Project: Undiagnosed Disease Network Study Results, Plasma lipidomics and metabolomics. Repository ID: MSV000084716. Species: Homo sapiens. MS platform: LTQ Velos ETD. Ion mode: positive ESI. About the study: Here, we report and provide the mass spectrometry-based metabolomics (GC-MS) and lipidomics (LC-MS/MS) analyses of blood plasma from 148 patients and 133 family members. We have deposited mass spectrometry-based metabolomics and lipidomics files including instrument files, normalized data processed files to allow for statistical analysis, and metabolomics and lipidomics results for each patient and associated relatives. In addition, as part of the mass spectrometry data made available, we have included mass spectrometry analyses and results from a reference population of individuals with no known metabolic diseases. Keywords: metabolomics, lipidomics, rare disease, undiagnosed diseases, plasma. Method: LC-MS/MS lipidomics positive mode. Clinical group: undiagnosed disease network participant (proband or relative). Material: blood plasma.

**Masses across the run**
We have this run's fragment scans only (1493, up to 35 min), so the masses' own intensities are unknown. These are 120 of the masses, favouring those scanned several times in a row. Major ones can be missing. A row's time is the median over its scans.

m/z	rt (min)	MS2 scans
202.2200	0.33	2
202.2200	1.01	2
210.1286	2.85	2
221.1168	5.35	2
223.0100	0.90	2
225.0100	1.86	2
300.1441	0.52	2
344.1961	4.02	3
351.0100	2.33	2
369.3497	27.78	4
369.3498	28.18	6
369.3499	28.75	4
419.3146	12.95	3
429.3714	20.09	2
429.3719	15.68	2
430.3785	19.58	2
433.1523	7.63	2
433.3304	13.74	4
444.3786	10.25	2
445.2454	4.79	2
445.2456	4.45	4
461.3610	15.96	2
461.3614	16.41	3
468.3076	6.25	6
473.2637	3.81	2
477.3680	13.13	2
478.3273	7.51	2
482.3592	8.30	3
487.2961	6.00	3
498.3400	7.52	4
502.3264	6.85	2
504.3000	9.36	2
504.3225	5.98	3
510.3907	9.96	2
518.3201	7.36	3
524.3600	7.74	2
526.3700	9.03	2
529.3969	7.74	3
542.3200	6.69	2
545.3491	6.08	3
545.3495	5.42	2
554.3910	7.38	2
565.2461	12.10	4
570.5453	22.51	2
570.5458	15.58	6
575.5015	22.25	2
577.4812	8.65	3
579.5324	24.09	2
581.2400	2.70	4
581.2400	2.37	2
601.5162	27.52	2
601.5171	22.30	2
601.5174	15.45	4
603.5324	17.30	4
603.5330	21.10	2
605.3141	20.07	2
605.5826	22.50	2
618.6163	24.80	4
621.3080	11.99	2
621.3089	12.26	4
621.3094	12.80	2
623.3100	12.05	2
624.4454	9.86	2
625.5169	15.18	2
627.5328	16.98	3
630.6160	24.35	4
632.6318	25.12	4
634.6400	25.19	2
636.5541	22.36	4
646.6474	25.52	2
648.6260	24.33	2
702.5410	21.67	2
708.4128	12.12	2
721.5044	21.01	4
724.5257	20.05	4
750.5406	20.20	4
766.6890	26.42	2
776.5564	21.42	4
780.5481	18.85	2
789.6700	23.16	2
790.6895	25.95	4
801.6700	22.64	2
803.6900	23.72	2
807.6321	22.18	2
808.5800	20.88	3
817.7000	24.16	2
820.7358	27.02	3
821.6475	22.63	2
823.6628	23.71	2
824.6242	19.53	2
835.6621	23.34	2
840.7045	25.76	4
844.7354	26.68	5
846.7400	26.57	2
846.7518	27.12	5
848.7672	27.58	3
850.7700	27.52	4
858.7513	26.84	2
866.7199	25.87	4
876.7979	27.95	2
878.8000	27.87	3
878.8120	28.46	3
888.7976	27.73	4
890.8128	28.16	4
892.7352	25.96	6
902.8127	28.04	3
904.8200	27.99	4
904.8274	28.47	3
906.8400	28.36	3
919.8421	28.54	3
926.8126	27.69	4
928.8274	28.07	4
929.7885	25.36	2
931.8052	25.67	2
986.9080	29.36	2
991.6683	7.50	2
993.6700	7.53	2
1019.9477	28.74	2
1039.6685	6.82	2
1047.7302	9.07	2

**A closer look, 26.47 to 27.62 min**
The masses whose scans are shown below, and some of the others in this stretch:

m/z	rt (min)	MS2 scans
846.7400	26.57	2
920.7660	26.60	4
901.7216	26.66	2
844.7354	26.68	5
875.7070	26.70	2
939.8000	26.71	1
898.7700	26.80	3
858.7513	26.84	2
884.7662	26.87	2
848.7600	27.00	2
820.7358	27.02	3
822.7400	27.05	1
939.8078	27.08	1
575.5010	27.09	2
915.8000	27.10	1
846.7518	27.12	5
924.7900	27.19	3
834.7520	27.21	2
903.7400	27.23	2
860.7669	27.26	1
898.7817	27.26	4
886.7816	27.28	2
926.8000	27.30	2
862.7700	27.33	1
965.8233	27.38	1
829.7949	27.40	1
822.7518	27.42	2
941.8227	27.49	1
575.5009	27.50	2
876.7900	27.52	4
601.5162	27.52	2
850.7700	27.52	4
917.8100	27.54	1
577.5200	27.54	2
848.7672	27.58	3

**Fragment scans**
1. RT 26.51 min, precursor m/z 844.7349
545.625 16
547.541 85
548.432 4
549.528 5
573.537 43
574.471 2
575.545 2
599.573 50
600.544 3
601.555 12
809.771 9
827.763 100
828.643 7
Ion formula probably C53H98NO6+. This scan alone may not settle the call.

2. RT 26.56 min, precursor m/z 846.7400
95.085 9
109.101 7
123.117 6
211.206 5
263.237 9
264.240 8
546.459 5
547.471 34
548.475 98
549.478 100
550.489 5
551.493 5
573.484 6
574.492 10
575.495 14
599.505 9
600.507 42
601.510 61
Composition C53H98NO6+; not identified further. What was isolated is the M+2 isotope of that ion.

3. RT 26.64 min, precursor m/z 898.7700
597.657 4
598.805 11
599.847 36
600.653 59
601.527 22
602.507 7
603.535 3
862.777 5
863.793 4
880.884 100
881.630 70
Ion formula probably C57H102NO6+. What was isolated is the M+2 isotope of that ion.

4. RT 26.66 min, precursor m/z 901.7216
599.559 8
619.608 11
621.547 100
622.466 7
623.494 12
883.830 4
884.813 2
Ion formula probably C59H97O6+. Another ion of the same compound would help confirm this. Estimated probability 0.69.
Fragment ions: 599.559 C37H75O5+ | 621.547 C39H73O5+

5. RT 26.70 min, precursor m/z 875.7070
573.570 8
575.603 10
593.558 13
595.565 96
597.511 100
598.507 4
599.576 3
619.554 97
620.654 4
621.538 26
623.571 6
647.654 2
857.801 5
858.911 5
C55H96NaO6+; most likely C55H96O6 as [M+Na]+. No structure assigned. Estimated probability 0.91. Class: Glycerolipids. This scan alone may not settle the call.
Fragment ions: 595.565 C38H75O4+ | 597.511 C36H69O6+ | 623.571 C41H76NaO2+

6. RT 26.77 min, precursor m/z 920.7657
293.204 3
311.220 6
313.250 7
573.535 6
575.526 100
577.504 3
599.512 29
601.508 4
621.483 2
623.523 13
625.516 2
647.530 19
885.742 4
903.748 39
Composition C59H102NO6+; not identified further. Estimated probability 1.00.
Fragment ions: 311.220 C18H31O4+ | 623.523 C38H71O6+ | 647.530 C43H69NO3+• | 903.748 C59H99O6+ (loss of NH3)

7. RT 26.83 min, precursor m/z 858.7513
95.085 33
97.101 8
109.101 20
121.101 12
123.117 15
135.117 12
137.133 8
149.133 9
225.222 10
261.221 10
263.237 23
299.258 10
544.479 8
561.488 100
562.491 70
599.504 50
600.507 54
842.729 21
triacylglycerol; TG 51:4; C54H96O6; [M+NH4]+.
Fragment ions: 95.085 C7H11+ | 97.101 C7H13+ | 109.101 C8H13+ | 121.101 C9H13+ | 123.117 C9H15+ | 135.117 C10H15+ | 137.133 C10H17+ | 149.133 C11H17+ | 225.222 C15H29O+ | 261.221 C18H29O+ | 263.237 C18H31O+ | 299.258 C18H35O3+ | 561.488 C36H65O4+ | 599.504 C39H67O4+

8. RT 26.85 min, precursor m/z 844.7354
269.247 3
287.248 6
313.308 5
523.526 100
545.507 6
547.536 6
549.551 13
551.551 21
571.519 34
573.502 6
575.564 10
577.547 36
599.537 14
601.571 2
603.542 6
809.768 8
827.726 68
Ion formula probably C53H98NO6+. Estimated probability 0.76.
Fragment ions: 313.308 C20H41O2+ | 523.526 C38H67+ | 599.537 C40H71O3+

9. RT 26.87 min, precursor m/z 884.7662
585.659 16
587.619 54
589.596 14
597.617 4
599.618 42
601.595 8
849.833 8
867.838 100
Ion formula probably C56H102NO6+.

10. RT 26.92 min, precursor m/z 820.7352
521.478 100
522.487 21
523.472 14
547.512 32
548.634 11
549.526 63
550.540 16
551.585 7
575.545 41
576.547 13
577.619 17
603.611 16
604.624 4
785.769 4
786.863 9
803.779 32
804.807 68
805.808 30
Ion formula probably C51H98NO6+.

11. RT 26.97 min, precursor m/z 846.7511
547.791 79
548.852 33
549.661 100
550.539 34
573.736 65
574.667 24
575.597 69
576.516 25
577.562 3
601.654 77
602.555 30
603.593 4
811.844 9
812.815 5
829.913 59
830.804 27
Ion formula probably C53H100NO6+.

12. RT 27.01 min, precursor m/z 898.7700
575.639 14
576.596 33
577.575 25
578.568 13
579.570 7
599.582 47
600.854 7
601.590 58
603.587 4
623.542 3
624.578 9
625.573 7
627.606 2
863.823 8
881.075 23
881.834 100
Ion formula probably C57H102NO6+. What was isolated is the M+2 isotope of that ion.

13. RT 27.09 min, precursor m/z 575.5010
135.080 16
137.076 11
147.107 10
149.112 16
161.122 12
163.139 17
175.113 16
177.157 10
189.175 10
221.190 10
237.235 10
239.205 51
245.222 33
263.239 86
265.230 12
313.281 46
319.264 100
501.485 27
Ion formula probably C37H67O4+.

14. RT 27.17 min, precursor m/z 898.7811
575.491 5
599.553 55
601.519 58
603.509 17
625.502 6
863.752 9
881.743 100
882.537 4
Composition C57H104NO6+; not identified further. This scan alone may not settle the call.

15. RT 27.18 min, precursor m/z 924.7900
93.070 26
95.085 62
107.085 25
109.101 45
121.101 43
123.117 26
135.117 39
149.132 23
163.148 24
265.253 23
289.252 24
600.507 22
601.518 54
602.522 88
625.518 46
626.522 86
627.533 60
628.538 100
Composition C59H104NO6+; not identified further. Estimated probability 0.97. Class: Glycerolipids. What was isolated is the M+2 isotope of that ion.

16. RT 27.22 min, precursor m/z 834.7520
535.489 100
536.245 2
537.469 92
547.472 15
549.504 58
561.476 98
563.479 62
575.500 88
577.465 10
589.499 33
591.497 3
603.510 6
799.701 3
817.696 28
Composition C52H100NO6+; not identified further.

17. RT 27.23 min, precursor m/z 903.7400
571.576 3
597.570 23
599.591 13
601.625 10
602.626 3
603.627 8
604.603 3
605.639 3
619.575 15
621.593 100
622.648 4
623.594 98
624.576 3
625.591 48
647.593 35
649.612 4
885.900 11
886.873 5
C57H100NaO6+; most likely C57H100O6 as [M+Na]+. No structure assigned. This scan alone may not settle the call. Estimated probability 0.92.
Fragment ions: 619.575 C42H76NaO+ | 623.594 C40H79O4+

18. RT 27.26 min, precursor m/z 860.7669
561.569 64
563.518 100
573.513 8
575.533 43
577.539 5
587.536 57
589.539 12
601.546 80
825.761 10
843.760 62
Ion formula probably C54H102NO6+.

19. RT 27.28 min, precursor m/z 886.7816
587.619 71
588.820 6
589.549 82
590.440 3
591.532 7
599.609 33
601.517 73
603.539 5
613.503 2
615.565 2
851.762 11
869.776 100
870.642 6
Composition C56H104NO6+; not identified further.

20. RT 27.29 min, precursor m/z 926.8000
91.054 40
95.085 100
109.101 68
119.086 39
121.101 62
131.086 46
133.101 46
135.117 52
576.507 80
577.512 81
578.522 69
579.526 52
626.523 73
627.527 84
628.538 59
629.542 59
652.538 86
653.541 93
Ion formula probably C59H106NO6+. What was isolated is the M+2 isotope of that ion. Estimated probability 0.89.

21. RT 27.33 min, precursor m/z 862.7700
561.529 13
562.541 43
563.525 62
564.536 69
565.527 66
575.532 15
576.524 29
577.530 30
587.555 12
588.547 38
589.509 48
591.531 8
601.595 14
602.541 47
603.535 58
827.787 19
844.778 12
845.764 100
Ion formula probably C54H102NO6+. What was isolated is the M+2 isotope of that ion.

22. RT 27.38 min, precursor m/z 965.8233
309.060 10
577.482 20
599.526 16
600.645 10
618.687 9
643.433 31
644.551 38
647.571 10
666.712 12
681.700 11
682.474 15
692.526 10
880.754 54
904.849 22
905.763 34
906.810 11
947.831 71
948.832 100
Ion formula probably C61H109N2O6+. Another ion of the same compound would help confirm this.

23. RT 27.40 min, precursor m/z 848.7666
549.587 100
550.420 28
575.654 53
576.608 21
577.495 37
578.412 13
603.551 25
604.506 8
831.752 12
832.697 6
Ion formula probably C53H102NO6+. Estimated probability 0.64.
Fragment ions: 550.420 C33H58O6+• | 576.608 C39H78NO+

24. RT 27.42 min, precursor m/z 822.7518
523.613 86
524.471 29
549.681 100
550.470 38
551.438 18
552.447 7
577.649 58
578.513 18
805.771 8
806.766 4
Ion formula probably C51H100NO6+.

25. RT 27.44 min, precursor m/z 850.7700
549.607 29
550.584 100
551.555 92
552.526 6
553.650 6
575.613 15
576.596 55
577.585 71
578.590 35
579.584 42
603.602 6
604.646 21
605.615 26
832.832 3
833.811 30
Ion formula probably C53H102NO6+. What was isolated is the M+2 isotope of that ion.

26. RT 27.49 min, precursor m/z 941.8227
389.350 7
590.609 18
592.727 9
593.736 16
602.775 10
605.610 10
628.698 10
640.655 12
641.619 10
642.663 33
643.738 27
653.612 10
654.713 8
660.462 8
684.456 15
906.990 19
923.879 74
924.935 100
Ion formula probably C59H109N2O6+. Another ion of the same compound would help confirm this.

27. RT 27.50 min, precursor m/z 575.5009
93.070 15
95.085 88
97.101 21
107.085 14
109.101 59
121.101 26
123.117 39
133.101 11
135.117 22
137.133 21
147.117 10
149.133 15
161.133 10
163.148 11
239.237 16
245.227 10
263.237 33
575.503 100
C37H67O4+; most likely C37H68O5 as [M+H-H2O]+. No structure assigned. Estimated probability 0.95.
Fragment ions: 93.070 C7H9+ | 95.085 C7H11+ | 97.101 C7H13+ | 107.085 C8H11+ | 109.101 C8H13+ | 121.101 C9H13+ | 123.117 C9H15+ | 133.101 C10H13+ | 135.117 C10H15+ | 137.133 C10H17+ | 147.117 C11H15+ | 149.133 C11H17+ | 161.133 C12H17+ | 163.148 C12H19+ | 239.237 C16H31O+ | 245.227 C18H29+ | 263.237 C18H31O+ | 575.503 C37H67O4+ precursor

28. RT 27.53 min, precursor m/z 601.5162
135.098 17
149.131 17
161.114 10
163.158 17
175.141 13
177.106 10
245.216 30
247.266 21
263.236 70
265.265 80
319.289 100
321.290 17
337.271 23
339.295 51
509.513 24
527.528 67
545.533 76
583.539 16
Ion formula probably C39H69O4+. Much of the strong signal is not assigned to this ion.

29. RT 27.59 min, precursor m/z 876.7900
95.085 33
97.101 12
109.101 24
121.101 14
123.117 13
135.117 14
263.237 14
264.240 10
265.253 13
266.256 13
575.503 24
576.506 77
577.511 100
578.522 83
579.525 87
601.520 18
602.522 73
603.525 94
Ion formula probably C55H104NO6+. What was isolated is the M+2 isotope of that ion.

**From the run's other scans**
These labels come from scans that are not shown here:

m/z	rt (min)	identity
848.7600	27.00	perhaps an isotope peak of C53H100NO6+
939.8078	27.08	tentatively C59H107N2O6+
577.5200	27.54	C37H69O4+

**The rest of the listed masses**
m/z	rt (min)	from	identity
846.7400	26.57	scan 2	perhaps an isotope peak of C53H98NO6+
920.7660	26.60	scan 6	C59H102NO6+
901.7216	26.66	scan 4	tentatively C59H97O6+
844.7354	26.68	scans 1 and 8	tentatively C53H98NO6+
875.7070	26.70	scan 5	probably C55H96O6 [M+Na]+
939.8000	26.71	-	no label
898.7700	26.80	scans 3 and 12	perhaps an isotope peak of C57H102NO6+
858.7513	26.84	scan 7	TG 51:4, C54H96O6 [M+NH4]+
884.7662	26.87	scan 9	tentatively C56H102NO6+
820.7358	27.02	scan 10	tentatively C51H98NO6+
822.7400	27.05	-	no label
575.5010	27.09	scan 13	tentatively C37H67O4+
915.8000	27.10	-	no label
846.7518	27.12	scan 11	tentatively C53H100NO6+
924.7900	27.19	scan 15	perhaps an isotope peak of C59H104NO6+
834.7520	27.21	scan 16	probably C52H100NO6+
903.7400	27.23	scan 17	probably C57H100O6 [M+Na]+
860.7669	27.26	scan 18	tentatively C54H102NO6+
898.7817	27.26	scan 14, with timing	probably [M+NH4]+ of the molecule that gives 903.7400 (C57H100O6)
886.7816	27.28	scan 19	probably C56H104NO6+
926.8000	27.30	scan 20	perhaps an isotope peak of C59H106NO6+
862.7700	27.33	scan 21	perhaps an isotope peak of C54H102NO6+
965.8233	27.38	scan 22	tentatively C61H109N2O6+
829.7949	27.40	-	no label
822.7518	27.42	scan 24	tentatively C51H100NO6+
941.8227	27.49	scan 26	tentatively C59H109N2O6+
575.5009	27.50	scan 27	probably C37H68O5 [M+H-H2O]+
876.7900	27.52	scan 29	perhaps an isotope peak of C55H104NO6+
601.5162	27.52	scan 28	tentatively C39H69O4+ (the spectrum may be mixed)
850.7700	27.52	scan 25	perhaps an isotope peak of C53H102NO6+
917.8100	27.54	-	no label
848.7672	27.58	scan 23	tentatively C53H102NO6+

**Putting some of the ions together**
- At 27.23 min, 2 masses probably come from one molecule, C57H100O6: 903.7400 [M+Na]+ and 898.7817 [M+NH4]+.